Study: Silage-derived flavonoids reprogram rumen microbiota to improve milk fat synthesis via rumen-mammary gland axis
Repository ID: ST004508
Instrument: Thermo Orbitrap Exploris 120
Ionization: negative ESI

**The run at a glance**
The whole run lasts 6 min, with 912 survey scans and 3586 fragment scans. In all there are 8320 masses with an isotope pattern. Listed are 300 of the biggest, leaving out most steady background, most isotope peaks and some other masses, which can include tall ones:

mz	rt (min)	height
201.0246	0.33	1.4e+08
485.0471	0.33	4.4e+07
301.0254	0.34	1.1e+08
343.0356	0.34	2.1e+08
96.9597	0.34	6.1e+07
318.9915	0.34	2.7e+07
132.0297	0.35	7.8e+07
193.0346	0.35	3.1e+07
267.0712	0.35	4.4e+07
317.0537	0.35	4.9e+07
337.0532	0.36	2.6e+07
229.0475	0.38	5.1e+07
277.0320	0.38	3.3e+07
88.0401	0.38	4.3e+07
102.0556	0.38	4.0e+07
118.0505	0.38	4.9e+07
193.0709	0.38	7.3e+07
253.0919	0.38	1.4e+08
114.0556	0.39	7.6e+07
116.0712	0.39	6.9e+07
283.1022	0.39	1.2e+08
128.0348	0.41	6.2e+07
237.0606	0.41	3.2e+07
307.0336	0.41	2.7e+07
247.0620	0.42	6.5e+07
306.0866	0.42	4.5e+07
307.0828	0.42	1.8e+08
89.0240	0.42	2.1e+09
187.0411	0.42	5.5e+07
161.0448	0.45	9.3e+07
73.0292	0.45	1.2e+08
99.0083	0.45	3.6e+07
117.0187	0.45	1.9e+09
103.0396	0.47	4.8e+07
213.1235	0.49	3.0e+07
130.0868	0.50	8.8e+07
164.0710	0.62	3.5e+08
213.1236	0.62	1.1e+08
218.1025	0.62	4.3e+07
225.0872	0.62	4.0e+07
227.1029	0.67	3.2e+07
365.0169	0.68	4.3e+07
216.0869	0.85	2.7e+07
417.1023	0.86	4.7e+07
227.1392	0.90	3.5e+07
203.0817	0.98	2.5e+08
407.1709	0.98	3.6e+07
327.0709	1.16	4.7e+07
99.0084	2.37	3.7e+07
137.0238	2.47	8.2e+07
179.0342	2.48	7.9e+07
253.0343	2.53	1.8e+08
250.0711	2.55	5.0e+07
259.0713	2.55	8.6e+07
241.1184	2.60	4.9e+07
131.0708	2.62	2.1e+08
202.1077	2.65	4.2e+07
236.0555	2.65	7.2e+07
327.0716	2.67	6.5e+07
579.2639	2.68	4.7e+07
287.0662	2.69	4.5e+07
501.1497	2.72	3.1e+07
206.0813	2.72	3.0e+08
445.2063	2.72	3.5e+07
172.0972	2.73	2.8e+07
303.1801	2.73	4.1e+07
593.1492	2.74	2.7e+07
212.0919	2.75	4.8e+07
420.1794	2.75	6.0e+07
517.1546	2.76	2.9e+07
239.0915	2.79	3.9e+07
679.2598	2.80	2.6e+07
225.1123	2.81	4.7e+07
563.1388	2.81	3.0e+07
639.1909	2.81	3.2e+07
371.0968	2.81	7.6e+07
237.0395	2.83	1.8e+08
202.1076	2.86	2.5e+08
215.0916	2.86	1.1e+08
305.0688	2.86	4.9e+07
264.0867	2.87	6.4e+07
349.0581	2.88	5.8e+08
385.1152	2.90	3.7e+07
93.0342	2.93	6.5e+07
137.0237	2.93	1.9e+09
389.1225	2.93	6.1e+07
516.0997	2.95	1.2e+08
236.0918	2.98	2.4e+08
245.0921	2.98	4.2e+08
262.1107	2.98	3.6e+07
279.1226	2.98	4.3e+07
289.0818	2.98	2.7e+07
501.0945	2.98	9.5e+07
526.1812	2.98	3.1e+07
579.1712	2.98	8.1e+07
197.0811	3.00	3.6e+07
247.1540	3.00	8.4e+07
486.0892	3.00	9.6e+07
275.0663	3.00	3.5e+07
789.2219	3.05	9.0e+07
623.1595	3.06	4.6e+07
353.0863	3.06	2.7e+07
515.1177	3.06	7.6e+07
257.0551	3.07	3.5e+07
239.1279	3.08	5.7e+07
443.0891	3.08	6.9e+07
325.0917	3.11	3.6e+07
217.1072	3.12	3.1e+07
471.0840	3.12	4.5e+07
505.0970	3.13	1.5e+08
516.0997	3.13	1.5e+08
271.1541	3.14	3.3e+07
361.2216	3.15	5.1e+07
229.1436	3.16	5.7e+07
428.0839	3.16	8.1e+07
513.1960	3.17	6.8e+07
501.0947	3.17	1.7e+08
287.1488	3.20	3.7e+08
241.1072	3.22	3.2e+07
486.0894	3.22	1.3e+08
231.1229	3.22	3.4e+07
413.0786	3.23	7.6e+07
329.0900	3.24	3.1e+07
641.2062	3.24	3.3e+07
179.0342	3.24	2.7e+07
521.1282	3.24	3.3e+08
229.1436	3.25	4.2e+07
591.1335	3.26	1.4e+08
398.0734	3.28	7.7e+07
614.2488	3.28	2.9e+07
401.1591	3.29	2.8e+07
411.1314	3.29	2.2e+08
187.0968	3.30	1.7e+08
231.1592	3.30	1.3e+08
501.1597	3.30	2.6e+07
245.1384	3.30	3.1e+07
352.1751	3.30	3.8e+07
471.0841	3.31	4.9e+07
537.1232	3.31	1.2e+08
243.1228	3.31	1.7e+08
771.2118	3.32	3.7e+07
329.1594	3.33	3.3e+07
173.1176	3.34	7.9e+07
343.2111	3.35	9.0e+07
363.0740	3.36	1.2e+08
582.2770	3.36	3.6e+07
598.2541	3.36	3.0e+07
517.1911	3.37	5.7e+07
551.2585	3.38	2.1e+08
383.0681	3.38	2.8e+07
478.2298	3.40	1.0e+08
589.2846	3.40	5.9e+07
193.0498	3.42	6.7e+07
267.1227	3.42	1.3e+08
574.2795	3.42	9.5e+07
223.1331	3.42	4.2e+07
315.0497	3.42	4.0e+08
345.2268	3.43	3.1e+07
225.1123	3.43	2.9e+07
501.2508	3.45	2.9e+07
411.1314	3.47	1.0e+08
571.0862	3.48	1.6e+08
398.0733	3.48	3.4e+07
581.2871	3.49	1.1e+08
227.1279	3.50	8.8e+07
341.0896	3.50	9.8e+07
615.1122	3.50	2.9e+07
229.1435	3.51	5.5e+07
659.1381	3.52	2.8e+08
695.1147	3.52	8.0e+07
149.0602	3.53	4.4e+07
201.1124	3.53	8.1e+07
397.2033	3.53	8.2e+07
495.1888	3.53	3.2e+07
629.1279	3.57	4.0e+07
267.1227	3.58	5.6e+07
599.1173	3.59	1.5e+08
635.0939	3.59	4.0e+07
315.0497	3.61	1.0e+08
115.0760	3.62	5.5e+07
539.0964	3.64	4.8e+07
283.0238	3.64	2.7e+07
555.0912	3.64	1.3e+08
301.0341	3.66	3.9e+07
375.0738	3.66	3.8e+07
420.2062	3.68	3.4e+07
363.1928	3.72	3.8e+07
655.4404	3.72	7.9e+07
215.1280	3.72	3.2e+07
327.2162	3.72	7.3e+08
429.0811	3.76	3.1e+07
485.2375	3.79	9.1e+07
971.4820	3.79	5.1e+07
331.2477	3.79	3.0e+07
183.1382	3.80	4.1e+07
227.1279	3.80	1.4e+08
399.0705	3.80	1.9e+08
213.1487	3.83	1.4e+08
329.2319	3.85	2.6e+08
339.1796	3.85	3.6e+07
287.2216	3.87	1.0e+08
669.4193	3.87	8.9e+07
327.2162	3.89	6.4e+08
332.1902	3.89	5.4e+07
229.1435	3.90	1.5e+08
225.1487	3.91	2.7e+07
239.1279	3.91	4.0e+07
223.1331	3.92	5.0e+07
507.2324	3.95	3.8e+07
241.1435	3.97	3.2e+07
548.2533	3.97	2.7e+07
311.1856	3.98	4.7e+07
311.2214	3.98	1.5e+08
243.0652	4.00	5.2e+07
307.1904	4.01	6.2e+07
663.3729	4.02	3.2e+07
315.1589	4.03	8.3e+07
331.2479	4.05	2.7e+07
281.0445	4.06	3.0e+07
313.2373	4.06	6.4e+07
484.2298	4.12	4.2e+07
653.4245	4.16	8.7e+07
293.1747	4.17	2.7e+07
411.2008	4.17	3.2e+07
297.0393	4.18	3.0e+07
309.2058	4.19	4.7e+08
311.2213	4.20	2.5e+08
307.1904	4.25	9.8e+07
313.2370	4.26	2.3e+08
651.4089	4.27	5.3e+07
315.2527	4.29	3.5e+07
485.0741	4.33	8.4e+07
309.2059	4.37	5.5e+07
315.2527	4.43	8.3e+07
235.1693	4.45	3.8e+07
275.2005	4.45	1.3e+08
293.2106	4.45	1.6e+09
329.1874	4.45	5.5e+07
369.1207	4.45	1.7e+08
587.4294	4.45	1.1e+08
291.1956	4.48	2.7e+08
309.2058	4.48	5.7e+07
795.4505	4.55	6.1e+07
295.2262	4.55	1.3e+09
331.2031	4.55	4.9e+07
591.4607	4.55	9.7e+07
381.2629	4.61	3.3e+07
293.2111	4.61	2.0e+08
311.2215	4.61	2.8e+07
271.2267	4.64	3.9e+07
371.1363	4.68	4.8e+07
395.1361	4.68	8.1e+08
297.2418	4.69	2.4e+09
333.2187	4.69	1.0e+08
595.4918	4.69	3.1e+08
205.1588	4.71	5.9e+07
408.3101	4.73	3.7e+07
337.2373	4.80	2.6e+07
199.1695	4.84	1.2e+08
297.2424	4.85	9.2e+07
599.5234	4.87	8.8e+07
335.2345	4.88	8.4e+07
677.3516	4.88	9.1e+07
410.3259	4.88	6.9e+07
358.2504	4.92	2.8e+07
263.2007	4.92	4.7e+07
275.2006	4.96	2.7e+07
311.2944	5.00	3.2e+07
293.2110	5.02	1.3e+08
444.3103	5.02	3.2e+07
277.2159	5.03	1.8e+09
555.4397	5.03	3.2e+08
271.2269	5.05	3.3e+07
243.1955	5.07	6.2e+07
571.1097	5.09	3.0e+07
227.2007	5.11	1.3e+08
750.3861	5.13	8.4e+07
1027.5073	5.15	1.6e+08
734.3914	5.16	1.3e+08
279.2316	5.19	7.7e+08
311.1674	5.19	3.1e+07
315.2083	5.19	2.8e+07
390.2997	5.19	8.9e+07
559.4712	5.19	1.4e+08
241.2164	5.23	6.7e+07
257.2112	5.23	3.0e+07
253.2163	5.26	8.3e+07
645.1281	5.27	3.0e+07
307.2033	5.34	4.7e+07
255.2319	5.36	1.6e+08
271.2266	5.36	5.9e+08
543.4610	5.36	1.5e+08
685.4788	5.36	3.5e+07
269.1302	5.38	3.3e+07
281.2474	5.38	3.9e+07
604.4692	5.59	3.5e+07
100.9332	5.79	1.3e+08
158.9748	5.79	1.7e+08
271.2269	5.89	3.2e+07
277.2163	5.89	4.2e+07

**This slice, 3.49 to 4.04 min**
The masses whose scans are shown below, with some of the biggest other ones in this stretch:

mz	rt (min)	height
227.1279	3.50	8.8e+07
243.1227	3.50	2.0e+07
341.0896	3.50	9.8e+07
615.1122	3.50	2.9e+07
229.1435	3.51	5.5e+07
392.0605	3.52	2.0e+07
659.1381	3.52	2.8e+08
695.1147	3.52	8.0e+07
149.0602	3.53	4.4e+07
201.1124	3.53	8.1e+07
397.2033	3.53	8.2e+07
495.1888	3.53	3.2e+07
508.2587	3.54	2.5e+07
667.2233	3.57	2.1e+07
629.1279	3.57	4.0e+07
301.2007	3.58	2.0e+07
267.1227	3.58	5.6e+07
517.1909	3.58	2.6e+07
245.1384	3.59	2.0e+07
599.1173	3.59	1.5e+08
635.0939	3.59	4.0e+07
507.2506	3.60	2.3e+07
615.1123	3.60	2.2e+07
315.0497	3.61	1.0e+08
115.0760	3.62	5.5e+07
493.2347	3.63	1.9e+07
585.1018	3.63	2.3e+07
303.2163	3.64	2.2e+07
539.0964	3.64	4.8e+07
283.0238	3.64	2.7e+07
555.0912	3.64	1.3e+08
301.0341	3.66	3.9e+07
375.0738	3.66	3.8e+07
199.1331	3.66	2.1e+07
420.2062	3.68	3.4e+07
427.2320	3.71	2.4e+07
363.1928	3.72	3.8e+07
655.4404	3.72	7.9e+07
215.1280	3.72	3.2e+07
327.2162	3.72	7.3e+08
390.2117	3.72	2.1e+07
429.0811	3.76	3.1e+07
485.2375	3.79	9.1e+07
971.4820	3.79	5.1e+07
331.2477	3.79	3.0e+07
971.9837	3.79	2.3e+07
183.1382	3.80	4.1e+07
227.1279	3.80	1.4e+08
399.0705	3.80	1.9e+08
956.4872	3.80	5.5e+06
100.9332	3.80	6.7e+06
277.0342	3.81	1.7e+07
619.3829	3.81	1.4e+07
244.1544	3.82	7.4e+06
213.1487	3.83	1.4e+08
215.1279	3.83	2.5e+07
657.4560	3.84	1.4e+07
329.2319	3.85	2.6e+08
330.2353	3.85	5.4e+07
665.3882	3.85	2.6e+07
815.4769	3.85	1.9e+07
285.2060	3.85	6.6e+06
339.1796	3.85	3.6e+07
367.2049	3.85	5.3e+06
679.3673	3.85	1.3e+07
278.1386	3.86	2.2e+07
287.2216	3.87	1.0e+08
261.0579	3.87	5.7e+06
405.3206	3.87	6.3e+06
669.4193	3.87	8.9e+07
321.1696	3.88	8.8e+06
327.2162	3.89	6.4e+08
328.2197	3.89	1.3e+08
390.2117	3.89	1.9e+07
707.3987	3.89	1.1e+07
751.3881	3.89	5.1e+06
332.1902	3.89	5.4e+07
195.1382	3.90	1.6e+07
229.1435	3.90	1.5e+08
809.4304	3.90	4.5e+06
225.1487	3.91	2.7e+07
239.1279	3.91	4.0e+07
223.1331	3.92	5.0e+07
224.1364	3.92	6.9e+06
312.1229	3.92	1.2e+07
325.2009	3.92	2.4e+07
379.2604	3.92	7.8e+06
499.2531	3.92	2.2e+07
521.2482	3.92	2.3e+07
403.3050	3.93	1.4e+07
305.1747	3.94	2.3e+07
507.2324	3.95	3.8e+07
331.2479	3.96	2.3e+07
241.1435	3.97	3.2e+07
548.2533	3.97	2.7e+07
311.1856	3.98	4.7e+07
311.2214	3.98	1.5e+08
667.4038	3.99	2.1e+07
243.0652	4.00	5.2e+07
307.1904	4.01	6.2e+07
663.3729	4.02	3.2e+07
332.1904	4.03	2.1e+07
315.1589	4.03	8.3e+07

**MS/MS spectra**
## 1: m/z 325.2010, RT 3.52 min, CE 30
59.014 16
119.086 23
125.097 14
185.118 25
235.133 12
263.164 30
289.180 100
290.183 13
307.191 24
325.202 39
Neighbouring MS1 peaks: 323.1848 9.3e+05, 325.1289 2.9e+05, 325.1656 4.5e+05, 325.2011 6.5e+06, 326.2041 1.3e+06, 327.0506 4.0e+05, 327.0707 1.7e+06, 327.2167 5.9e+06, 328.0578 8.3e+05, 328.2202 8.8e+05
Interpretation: The ion is C18H29O5-. Likely class: Fatty Acyls.
Peak formulas, by exact mass:
59.014: C2H3O2-
119.086: C9H11-
125.097: C8H13O-
185.118: C10H17O3-
235.133: C14H19O3-
263.164: C16H23O3-
289.180: C18H25O3-
307.191: C18H27O4-
325.202: C18H29O5- (precursor)

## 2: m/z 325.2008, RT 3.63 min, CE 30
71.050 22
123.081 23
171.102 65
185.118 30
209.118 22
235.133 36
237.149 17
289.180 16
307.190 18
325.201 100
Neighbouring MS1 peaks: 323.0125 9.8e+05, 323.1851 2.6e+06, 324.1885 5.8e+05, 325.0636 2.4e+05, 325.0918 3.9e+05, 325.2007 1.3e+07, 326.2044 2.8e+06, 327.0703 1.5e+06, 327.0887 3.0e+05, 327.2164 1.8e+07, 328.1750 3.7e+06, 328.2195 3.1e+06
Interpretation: The ion is C18H29O5-.
Peak formulas, by exact mass:
71.050: C4H7O-
123.081: C8H11O-
171.102: C9H15O3-
185.118: C10H17O3-
209.118: C12H17O3-
235.133: C14H19O3-
237.149: C14H21O3-
289.180: C18H25O3-
307.190: C18H27O4-
325.201: C18H29O5- (precursor)

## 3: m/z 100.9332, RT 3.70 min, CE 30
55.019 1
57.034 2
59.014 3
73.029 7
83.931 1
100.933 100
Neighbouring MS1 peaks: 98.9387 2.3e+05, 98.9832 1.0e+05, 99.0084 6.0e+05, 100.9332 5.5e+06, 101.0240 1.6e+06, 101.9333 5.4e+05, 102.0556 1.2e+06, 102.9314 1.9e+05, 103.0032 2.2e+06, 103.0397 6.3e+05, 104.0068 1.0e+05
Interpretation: Unknown.

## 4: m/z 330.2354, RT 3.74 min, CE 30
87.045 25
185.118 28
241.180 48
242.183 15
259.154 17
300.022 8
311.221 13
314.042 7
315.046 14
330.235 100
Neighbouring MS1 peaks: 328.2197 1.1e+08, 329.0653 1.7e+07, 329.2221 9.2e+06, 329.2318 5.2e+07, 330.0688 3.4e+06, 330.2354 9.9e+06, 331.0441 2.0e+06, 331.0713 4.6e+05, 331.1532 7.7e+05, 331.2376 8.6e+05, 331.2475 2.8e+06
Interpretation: By mass alone: 87.045 C4H7O2-.

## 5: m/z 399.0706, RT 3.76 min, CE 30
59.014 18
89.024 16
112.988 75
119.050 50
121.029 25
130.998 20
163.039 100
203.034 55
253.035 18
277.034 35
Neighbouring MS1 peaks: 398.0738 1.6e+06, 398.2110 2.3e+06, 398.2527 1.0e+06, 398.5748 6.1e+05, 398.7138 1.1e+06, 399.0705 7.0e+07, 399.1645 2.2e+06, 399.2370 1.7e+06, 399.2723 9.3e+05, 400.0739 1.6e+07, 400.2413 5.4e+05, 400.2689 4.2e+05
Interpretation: The ion is C20H15O9-.
Peak formulas, by exact mass:
59.014: C2H3O2-
89.024: C3H5O3-
112.988: C4HO4-
119.050: C8H7O-
121.029: C7H5O2-
130.998: C4H3O5-
163.039: C9H7O3-
203.034: C11H7O4-
253.035: C11H9O7-
277.034: C13H9O7-

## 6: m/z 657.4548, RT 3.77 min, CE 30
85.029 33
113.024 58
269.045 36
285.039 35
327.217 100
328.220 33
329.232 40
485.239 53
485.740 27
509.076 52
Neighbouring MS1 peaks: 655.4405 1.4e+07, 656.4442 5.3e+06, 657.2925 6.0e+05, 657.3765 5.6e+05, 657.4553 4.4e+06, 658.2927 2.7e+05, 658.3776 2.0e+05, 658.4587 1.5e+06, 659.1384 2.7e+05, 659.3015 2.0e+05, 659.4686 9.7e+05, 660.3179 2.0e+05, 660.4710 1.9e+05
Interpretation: By mass alone: 113.024 C5H5O3-, 85.029 C4H5O2-.

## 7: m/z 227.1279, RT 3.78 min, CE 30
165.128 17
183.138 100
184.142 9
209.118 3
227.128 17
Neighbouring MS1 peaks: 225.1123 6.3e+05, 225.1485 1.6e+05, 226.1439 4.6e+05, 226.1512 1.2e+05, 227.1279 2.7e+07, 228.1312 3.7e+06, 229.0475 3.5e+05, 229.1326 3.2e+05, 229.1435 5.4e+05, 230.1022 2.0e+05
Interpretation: The ion is C12H19O4-. Likely class: Fatty Acyls.
Peak formulas, by exact mass:
165.128: C11H17O-
183.138: C11H19O2-
227.128: C12H19O4- (precursor)

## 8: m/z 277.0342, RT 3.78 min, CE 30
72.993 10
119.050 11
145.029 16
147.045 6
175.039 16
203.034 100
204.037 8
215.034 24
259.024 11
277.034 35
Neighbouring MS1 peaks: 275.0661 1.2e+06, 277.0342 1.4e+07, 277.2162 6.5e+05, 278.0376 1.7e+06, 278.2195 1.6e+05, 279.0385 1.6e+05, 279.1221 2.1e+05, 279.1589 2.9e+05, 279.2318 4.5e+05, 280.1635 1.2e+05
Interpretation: Appears at about the same time as scan 5, whose fragments include this mass, so it may be a piece formed before the scan. Without that clue: The ion is C13H9O7-. Possibly formed in the source.
Peak formulas, by exact mass:
72.993: C2HO3-
145.029: C9H5O2-
147.045: C9H7O2-
175.039: C10H7O3-
203.034: C11H7O4-
215.034: C12H7O4-
259.024: C13H7O6-
277.034: C13H9O7- (precursor)

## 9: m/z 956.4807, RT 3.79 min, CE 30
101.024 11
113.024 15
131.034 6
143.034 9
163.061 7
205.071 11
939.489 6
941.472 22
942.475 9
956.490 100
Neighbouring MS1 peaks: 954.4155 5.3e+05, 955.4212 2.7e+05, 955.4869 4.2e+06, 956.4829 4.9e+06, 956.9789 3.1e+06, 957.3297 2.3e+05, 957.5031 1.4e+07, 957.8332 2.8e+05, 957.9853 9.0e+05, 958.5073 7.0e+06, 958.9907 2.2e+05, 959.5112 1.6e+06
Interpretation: By mass alone: 163.061 C6H11O5-, 143.034 C6H7O4-, 131.034 C5H7O4-, 113.024 C5H5O3-, 101.024 C4H5O3-.

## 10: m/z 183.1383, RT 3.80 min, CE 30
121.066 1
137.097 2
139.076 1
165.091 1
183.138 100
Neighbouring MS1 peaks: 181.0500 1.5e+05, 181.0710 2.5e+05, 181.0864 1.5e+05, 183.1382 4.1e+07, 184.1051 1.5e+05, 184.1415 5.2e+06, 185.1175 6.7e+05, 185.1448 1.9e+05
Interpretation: Comes out with scan 7, whose fragments include this mass, so it may be a piece formed before the scan. Without that clue: Ion C11H19O2-, likely [M-H]- of C11H20O2; structure open.
Peak formulas, by exact mass:
121.066: C8H9O-
137.097: C9H13O-
139.076: C8H11O2-
183.138: C11H19O2- (precursor)

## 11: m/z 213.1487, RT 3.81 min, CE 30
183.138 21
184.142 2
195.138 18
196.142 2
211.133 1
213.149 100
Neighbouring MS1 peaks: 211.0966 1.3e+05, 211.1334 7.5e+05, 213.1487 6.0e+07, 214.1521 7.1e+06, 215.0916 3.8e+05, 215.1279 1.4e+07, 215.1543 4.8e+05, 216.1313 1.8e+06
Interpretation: Ion C12H21O3-, likely [M-H]- of C12H22O3; structure open.
Peak formulas, by exact mass:
183.138: C11H19O2-
195.138: C12H19O2-
213.149: C12H21O3- (precursor)

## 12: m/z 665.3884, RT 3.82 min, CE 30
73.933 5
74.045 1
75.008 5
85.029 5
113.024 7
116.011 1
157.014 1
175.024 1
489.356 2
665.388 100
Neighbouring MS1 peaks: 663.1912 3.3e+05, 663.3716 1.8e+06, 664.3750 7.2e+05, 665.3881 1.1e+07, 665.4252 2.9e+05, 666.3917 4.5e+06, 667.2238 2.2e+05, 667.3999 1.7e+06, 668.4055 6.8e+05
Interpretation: The ion is C36H57O11-.
Peak formulas, by exact mass:
75.008: C2H3O3-
85.029: C4H5O2-
113.024: C5H5O3-
157.014: C6H5O5-
175.024: C6H7O6-
489.356: C30H49O5-
665.388: C36H57O11- (precursor)

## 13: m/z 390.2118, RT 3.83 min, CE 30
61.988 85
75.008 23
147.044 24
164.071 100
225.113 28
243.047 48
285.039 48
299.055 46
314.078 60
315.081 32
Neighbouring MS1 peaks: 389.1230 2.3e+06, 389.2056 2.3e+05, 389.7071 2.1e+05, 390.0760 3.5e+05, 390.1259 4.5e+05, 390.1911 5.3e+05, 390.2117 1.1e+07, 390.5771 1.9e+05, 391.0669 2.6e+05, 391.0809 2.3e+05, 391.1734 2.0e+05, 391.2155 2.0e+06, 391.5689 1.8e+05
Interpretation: By mass alone: 75.008 C2H3O3-.

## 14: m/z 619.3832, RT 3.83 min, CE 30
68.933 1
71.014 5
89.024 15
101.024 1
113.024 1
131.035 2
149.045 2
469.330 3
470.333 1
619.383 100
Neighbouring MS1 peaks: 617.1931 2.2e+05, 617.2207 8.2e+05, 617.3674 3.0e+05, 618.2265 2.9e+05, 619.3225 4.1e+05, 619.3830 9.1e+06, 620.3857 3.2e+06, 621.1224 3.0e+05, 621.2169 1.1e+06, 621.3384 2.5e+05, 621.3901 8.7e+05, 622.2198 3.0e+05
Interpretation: The ion is C35H55O9-.
Peak formulas, by exact mass:
71.014: C3H3O2-
89.024: C3H5O3-
101.024: C4H5O3-
113.024: C5H5O3-
131.035: C5H7O4-
149.045: C5H9O5-
469.330: C30H45O4-
619.383: C35H55O9- (precursor)

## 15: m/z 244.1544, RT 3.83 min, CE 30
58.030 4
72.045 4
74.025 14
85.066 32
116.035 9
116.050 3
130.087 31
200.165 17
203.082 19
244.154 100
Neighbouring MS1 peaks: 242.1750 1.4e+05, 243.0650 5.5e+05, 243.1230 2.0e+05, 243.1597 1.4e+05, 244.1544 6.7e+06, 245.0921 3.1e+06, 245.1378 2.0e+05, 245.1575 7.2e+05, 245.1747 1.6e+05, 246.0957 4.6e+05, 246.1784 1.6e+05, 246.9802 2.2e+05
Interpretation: Ion C12H22NO4-, likely [M-H]- of C12H23NO4; structure open.
Peak formulas, by exact mass:
58.030: C2H4NO-
72.045: C3H6NO-
74.025: C2H4NO2-
85.066: C5H9O-
116.035: C4H6NO3-
116.050: C8H6N-
130.087: C6H12NO2-
200.165: C11H22NO2-
244.154: C12H22NO4- (precursor)

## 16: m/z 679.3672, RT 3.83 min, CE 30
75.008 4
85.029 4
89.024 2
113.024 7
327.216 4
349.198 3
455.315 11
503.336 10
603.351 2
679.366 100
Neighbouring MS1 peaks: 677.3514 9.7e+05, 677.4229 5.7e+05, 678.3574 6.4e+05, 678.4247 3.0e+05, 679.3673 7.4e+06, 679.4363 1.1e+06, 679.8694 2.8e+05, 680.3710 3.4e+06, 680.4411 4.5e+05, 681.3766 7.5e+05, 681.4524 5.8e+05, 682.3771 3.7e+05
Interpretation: Ion C36H55O12-, likely [M-H]- of C36H56O12; structure open.
Peak formulas, by exact mass:
75.008: C2H3O3-
85.029: C4H5O2-
89.024: C3H5O3-
113.024: C5H5O3-
327.216: C18H31O5-
455.315: C29H43O4-
503.336: C30H47O6-
603.351: C34H51O9-
679.366: C36H55O12- (precursor)

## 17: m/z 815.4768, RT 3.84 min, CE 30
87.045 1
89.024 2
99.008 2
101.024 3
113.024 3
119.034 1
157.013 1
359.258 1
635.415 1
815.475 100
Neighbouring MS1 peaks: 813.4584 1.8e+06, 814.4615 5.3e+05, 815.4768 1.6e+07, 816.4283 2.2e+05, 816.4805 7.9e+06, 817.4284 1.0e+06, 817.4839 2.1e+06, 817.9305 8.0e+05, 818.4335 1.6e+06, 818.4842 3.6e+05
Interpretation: Tentative composition C42H71O15-.
Peak formulas, by exact mass:
87.045: C4H7O2-
89.024: C3H5O3-
99.008: C4H3O3-
101.024: C4H5O3-
113.024: C5H5O3-
119.034: C4H7O4-
157.013: C6H5O5-
359.258: C23H35O3-
635.415: C36H59O9-
815.475: C42H71O15- (precursor)

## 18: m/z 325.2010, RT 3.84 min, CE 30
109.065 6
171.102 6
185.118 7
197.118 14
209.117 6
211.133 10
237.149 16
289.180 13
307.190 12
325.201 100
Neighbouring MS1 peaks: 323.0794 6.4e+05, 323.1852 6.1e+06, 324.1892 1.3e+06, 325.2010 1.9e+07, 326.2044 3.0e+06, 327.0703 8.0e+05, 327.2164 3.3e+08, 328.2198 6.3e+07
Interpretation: The ion is C18H29O5-.
Peak formulas, by exact mass:
109.065: C7H9O-
171.102: C9H15O3-
185.118: C10H17O3-
197.118: C11H17O3-
209.117: C12H17O3-
211.133: C12H19O3-
237.149: C14H21O3-
289.180: C18H25O3-
307.190: C18H27O4-
325.201: C18H29O5- (precursor)

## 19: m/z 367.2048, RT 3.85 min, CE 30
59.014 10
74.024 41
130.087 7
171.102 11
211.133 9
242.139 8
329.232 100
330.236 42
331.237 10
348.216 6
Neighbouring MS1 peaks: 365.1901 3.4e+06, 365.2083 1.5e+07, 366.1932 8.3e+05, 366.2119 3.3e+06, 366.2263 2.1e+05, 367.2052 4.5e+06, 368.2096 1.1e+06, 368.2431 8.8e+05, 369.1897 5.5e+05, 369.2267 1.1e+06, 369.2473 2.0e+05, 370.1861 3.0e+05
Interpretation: By mass alone: 171.102 C9H15O3-, 130.087 C6H12NO2-, 74.024 C2H4NO2-, 59.014 C2H3O2-.

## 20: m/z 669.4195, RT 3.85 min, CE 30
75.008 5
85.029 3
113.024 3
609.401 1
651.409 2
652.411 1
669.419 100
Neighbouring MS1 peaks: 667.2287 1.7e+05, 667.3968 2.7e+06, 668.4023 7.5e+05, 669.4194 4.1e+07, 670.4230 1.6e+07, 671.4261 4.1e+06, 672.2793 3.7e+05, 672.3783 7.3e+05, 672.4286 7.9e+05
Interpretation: The ion is C36H61O11-.
Peak formulas, by exact mass:
75.008: C2H3O3-
85.029: C4H5O2-
113.024: C5H5O3-
651.409: C36H59O10-
669.419: C36H61O11- (precursor)

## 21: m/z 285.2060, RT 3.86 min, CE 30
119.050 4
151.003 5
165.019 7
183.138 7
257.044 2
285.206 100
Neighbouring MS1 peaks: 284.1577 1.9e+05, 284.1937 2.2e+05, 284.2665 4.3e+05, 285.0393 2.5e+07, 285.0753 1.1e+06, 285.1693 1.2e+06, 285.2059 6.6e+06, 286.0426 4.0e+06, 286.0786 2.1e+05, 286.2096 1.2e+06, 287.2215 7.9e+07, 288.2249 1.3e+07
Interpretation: The ion is C16H29O4-. The spectrum may be mixed.

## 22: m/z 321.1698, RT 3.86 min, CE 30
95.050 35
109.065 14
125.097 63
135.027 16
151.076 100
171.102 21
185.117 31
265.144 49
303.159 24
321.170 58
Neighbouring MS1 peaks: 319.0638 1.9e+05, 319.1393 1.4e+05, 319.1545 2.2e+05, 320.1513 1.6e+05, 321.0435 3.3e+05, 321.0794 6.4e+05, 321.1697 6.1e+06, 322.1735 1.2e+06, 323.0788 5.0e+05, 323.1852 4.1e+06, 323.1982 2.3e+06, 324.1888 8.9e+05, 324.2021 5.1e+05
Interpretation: Ion C18H25O5-, likely [M-H]- of C18H26O5; structure open.
Peak formulas, by exact mass:
95.050: C6H7O-
109.065: C7H9O-
125.097: C8H13O-
151.076: C9H11O2-
171.102: C9H15O3-
185.117: C10H17O3-
265.144: C15H21O4-
303.159: C18H23O4-
321.170: C18H25O5- (precursor)

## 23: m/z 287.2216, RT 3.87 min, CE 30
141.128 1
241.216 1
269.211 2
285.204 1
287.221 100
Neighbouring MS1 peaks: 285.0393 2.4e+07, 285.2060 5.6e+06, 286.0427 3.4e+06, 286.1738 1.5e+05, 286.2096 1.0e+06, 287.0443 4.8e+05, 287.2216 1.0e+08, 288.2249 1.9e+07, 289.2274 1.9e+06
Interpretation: The ion is C16H31O4-.
Peak formulas, by exact mass:
141.128: C9H17O-
241.216: C15H29O2-
269.211: C16H29O3-
287.221: C16H31O4- (precursor)

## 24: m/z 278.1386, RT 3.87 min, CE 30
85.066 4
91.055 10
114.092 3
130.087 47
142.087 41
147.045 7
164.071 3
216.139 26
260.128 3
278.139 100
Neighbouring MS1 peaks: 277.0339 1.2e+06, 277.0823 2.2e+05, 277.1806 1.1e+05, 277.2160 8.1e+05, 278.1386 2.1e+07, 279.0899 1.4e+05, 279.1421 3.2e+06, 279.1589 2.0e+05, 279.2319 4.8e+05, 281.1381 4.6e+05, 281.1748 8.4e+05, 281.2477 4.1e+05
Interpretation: Ion C15H20NO4-, likely [M-H]- of C15H21NO4; structure open.
Peak formulas, by exact mass:
85.066: C5H9O-
91.055: C7H7-
114.092: C6H12NO-
130.087: C6H12NO2-
142.087: C7H12NO2-
147.045: C9H7O2-
164.071: C9H10NO2-
216.139: C14H18NO-
260.128: C15H18NO3-
278.139: C15H20NO4- (precursor)
Candidates for C15H21NO4 [M-H]-, with the chance of each:
CC(C)CC(NC(=O)C(O)Cc1ccccc1)C(=O)O (in silico): 8%
CC(C)CC(O)C(=O)NC(Cc1ccccc1)C(=O)O: 5%
CC(C)C(C(=O)O)N(C)C(=O)C(O)Cc1ccccc1: 4%
CCC(C)C(NC(=O)C(O)Cc1ccccc1)C(=O)O (in silico): 4%
none of these: 79%

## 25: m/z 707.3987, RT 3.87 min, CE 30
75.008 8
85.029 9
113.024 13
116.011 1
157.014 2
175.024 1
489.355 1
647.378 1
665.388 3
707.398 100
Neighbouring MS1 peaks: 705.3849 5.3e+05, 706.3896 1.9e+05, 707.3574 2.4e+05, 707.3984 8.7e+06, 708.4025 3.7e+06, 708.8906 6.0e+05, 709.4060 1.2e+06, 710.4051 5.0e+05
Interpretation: The ion is C38H59O12-.
Peak formulas, by exact mass:
75.008: C2H3O3-
85.029: C4H5O2-
113.024: C5H5O3-
157.014: C6H5O5-
175.024: C6H7O6-
647.378: C36H55O10-
665.388: C36H57O11-
707.398: C38H59O12- (precursor)

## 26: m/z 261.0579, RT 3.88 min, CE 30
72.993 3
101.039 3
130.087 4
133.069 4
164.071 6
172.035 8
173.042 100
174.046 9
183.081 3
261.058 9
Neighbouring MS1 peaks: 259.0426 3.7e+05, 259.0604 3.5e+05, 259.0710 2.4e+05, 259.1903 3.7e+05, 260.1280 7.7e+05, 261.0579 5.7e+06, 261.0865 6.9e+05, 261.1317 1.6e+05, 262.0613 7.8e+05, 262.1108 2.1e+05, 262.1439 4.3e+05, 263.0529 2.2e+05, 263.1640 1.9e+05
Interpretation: Ion C14H13O3S-, likely [M-H]- of C14H14O3S; structure open.
Peak formulas, by exact mass:
173.042: C11H9S-
261.058: C14H13O3S- (precursor)

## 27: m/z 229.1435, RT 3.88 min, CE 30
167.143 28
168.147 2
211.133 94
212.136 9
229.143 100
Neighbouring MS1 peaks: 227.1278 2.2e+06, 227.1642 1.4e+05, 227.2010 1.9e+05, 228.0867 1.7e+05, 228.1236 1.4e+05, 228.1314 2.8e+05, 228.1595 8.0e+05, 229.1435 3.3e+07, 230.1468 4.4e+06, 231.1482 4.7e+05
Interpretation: The ion is C12H21O4-. Likely class: Fatty Acyls.
Peak formulas, by exact mass:
167.143: C11H19O-
211.133: C12H19O3-
229.143: C12H21O4- (precursor)

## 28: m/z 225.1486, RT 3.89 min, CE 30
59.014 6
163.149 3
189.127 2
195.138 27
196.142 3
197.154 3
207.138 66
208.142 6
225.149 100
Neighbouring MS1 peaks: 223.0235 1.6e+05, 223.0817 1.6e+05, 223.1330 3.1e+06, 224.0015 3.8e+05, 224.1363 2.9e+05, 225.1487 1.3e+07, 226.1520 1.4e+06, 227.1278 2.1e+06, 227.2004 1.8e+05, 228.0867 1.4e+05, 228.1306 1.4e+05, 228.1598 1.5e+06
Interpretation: The ion is C13H21O3-. Likely class: Fatty Acyls.
Peak formulas, by exact mass:
59.014: C2H3O2-
163.149: C12H19-
195.138: C12H19O2-
197.154: C12H21O2-
207.138: C13H19O2-
225.149: C13H21O3- (precursor)

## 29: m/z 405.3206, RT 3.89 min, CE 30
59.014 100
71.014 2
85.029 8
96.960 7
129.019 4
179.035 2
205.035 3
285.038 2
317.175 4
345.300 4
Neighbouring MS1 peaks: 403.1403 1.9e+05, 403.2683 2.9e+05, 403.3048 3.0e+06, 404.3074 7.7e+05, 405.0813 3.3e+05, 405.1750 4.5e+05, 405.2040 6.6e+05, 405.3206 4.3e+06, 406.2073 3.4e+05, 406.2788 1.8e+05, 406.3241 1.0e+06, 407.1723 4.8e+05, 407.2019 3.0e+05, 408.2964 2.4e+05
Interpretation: Tentative composition C22H45O6-.
Peak formulas, by exact mass:
59.014: C2H3O2-
85.029: C4H5O2-
345.300: C20H41O4-

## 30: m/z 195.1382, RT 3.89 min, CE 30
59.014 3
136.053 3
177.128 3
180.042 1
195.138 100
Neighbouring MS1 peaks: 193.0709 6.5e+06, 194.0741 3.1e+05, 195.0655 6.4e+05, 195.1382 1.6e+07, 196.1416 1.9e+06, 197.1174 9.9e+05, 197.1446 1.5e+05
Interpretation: Elutes with scan 28, which has this ion among its fragments, so it may be a piece broken off in the ion source. Going by this scan only: Ion C12H19O2-, likely [M-H]- of C12H20O2; structure open.
Peak formulas, by exact mass:
59.014: C2H3O2-
177.128: C12H17O-
195.138: C12H19O2- (precursor)

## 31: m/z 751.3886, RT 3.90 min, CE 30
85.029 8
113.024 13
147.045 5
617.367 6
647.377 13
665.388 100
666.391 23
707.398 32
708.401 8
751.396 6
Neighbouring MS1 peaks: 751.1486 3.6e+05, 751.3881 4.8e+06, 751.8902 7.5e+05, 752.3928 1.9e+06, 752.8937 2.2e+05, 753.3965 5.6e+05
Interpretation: Ion C39H59O14-, likely [M-H]- of C39H60O14; structure open.
Peak formulas, by exact mass:
85.029: C4H5O2-
113.024: C5H5O3-
147.045: C9H7O2-
617.367: C35H53O9-
647.377: C36H55O10-
665.388: C36H57O11-
707.398: C38H59O12-
751.396: C39H59O14- (precursor)

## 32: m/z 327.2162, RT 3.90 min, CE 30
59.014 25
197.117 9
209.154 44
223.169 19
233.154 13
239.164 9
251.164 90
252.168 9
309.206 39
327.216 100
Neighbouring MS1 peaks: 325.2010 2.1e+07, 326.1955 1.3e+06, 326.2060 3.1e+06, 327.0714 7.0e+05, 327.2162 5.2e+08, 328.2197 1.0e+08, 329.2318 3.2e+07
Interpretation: The ion is C18H31O5-.
Peak formulas, by exact mass:
59.014: C2H3O2-
197.117: C11H17O3-
209.154: C13H21O2-
223.169: C14H23O2-
233.154: C15H21O2-
239.164: C14H23O3-
251.164: C15H23O3-
309.206: C18H29O4-
327.216: C18H31O5- (precursor)

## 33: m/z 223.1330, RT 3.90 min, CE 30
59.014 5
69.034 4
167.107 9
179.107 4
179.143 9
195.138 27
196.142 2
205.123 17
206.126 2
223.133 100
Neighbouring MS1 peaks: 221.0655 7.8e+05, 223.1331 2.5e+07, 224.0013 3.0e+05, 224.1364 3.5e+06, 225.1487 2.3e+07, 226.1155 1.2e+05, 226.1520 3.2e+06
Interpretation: The ion is C13H19O3-. Likely class: Fatty Acyls.
Peak formulas, by exact mass:
59.014: C2H3O2-
69.034: C4H5O-
167.107: C10H15O2-
179.107: C11H15O2-
179.143: C12H19O-
195.138: C12H19O2-
205.123: C13H17O2-
223.133: C13H19O3- (precursor)

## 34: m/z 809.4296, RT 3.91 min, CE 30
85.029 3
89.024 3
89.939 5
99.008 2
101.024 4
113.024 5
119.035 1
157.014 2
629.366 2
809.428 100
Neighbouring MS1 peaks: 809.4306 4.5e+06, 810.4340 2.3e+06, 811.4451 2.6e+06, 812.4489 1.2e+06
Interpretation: Tentative composition C42H65O15-.
Peak formulas, by exact mass:
85.029: C4H5O2-
89.024: C3H5O3-
99.008: C4H3O3-
101.024: C4H5O3-
113.024: C5H5O3-
119.035: C4H7O4-
157.014: C6H5O5-
629.366: C36H53O9-
809.428: C42H65O15- (precursor)

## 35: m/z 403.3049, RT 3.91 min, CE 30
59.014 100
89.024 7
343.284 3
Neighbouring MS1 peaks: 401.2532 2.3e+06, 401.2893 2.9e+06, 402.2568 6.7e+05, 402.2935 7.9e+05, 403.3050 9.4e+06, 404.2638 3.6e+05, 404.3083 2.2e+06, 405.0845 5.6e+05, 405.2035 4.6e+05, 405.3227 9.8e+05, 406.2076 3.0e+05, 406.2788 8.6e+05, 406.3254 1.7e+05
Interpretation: Tentative composition C22H43O6-.
Peak formulas, by exact mass:
59.014: C2H3O2-
89.024: C3H5O3-

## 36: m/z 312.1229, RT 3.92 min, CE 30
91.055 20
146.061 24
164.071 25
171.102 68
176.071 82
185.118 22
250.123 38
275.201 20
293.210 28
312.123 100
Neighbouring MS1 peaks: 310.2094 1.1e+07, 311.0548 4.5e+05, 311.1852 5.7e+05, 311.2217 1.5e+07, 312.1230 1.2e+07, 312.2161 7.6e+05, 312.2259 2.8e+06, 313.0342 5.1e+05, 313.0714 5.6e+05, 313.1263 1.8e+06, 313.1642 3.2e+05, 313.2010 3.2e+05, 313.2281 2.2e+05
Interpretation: Ion C18H18NO4-, likely [M-H]- of C18H19NO4; structure open.
Peak formulas, by exact mass:
91.055: C7H7-
146.061: C9H8NO-
164.071: C9H10NO2-
176.071: C10H10NO2-
250.123: C17H16NO-
312.123: C18H18NO4- (precursor)
Candidates for C18H19NO4 [M-H]-, with the chance of each:
O=C(NC(Cc1ccccc1)C(=O)O)C(O)Cc1ccccc1 (in silico): 18%
O=C(O)C(Cc1ccccc1)NC1OC(=O)C2C3C=CC(C3)C12: 3%
none of these: 79%

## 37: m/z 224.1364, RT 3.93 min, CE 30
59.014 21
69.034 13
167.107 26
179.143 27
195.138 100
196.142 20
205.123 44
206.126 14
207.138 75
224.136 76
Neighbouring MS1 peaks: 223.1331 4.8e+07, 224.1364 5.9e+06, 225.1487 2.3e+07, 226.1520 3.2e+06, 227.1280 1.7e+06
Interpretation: Tentatively the lipid FA 13:3;O (C13H20O3, [M-H]-). The selected precursor is its M+1 isotope peak.

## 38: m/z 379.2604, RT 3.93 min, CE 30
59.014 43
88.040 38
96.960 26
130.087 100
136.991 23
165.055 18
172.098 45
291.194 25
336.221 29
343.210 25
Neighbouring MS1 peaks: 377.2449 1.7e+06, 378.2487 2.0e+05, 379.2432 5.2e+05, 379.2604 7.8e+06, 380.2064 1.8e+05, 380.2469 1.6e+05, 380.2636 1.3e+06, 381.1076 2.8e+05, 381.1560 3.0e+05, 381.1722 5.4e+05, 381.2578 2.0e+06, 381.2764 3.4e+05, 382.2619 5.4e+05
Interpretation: By mass alone: 172.098 C8H14NO3-, 130.087 C6H12NO2-, 88.040 C3H6NO2-, 59.014 C2H3O2-.

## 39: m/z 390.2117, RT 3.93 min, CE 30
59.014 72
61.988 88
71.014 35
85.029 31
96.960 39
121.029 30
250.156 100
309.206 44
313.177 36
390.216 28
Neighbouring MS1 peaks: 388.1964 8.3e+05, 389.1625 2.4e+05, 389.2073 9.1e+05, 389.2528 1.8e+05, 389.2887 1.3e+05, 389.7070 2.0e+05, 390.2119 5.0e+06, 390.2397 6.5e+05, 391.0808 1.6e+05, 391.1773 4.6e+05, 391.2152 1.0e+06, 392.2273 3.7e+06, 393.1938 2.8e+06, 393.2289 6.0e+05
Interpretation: Candidate ion formulas, none certain: C18H32NO8- 0.80. Assuming C18H32NO8-: peaks explained: 121.029 C7H5O2-, 85.029 C4H5O2-, 71.014 C3H3O2-, 59.014 C2H3O2-.

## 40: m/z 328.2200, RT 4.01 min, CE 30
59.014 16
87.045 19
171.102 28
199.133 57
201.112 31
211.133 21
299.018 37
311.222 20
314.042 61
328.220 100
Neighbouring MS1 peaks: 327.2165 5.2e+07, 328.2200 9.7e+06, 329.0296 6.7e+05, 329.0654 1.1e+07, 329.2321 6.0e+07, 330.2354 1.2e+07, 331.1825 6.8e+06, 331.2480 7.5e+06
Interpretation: Ion C18H31O5-, likely [M-H]- of C18H32O5; structure open. The selected precursor is its M+1 isotope peak.

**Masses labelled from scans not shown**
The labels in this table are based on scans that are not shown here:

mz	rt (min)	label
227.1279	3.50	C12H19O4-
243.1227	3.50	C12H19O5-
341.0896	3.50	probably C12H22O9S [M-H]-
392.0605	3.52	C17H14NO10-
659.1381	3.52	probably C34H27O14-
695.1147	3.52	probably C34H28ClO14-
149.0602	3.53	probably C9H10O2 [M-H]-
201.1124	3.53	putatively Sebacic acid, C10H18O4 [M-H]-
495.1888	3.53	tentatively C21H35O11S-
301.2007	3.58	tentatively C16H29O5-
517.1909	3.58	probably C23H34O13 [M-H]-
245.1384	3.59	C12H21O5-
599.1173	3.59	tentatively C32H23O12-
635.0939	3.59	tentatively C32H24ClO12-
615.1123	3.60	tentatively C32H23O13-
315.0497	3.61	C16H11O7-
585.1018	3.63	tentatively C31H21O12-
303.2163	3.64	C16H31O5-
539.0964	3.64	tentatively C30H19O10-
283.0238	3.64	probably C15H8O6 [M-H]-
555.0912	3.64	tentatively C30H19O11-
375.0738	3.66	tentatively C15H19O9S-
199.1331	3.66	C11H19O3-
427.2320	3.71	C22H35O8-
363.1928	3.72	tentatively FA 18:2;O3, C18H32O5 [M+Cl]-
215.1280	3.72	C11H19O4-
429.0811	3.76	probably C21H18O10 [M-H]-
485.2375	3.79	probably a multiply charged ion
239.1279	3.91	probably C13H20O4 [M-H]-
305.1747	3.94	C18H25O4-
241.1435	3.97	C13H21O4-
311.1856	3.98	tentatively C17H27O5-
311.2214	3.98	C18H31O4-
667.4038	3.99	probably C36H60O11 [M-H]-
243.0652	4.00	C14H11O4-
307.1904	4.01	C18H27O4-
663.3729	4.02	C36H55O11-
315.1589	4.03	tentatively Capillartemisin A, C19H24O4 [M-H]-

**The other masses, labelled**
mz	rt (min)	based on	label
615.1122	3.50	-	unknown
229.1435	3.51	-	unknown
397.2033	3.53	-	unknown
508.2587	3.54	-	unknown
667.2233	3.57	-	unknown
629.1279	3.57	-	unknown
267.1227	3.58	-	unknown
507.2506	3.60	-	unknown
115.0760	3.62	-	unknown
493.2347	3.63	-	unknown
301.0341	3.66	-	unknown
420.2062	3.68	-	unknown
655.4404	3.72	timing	probably [2M-H]- of the molecule that gives 363.1928 (tentatively FA 18:2;O3)
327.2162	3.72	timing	probably [M-H]- of the molecule that gives 363.1928 (tentatively FA 18:2;O3)
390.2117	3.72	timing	probably [M+NO3]- of the molecule that gives 363.1928 (tentatively FA 18:2;O3)
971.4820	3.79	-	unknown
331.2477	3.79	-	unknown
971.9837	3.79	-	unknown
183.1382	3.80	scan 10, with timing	C11H19O2-, probably an in-source fragment of the molecule that gives 227.1279 (C12H19O4-)
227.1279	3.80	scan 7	C12H19O4-
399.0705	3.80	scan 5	C20H15O9-
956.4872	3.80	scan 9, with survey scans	probably an isotope peak of 955.4872
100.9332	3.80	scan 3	unknown
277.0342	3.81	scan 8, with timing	C13H9O7-, probably an in-source fragment of the molecule that gives 399.0705 (C20H15O9-)
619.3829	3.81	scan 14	C35H55O9-
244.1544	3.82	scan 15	probably C12H23NO4 [M-H]-
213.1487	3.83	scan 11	probably C12H22O3 [M-H]-
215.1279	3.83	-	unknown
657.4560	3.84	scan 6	unknown
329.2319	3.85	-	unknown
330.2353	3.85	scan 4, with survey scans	probably an isotope peak of 329.2319
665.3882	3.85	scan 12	C36H57O11-
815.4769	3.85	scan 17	tentatively C42H71O15-
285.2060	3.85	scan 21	probably C16H29O4- (the spectrum may be mixed)
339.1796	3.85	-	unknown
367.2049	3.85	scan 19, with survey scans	probably an isotope peak of 365.2083
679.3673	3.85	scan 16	probably C36H56O12 [M-H]-
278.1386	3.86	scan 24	probably C15H21NO4 [M-H]-
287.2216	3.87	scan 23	C16H31O4-
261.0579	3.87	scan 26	probably C14H14O3S [M-H]-
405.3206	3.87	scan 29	tentatively C22H45O6-
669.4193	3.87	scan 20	C36H61O11-
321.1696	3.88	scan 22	probably C18H26O5 [M-H]-
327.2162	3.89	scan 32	C18H31O5-
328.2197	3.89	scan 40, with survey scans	probably an isotope peak of 327.2162
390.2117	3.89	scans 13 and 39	unknown
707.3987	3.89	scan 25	C38H59O12-
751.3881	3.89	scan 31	probably C39H60O14 [M-H]-
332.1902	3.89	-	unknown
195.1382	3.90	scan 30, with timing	C12H19O2-, probably an in-source fragment of the molecule that gives 223.1331 (C13H19O3-)
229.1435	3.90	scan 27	C12H21O4-
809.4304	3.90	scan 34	tentatively C42H65O15-
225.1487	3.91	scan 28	C13H21O3-
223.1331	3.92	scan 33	C13H19O3-
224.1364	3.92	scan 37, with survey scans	probably an isotope peak of 223.1331
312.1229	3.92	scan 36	probably C18H19NO4 [M-H]-
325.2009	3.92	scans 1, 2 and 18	C18H29O5-
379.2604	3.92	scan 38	unknown
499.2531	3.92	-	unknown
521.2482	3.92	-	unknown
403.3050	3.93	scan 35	tentatively C22H43O6-
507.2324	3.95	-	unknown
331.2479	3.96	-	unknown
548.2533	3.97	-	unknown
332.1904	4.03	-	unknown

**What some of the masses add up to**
- At 3.72 min, 4 masses probably come from one molecule, tentatively FA 18:2;O3 (C18H32O5): 363.1928 [M+Cl]-, 327.2162 [M-H]-, 390.2117 [M+NO3]- and 655.4404 [2M-H]-.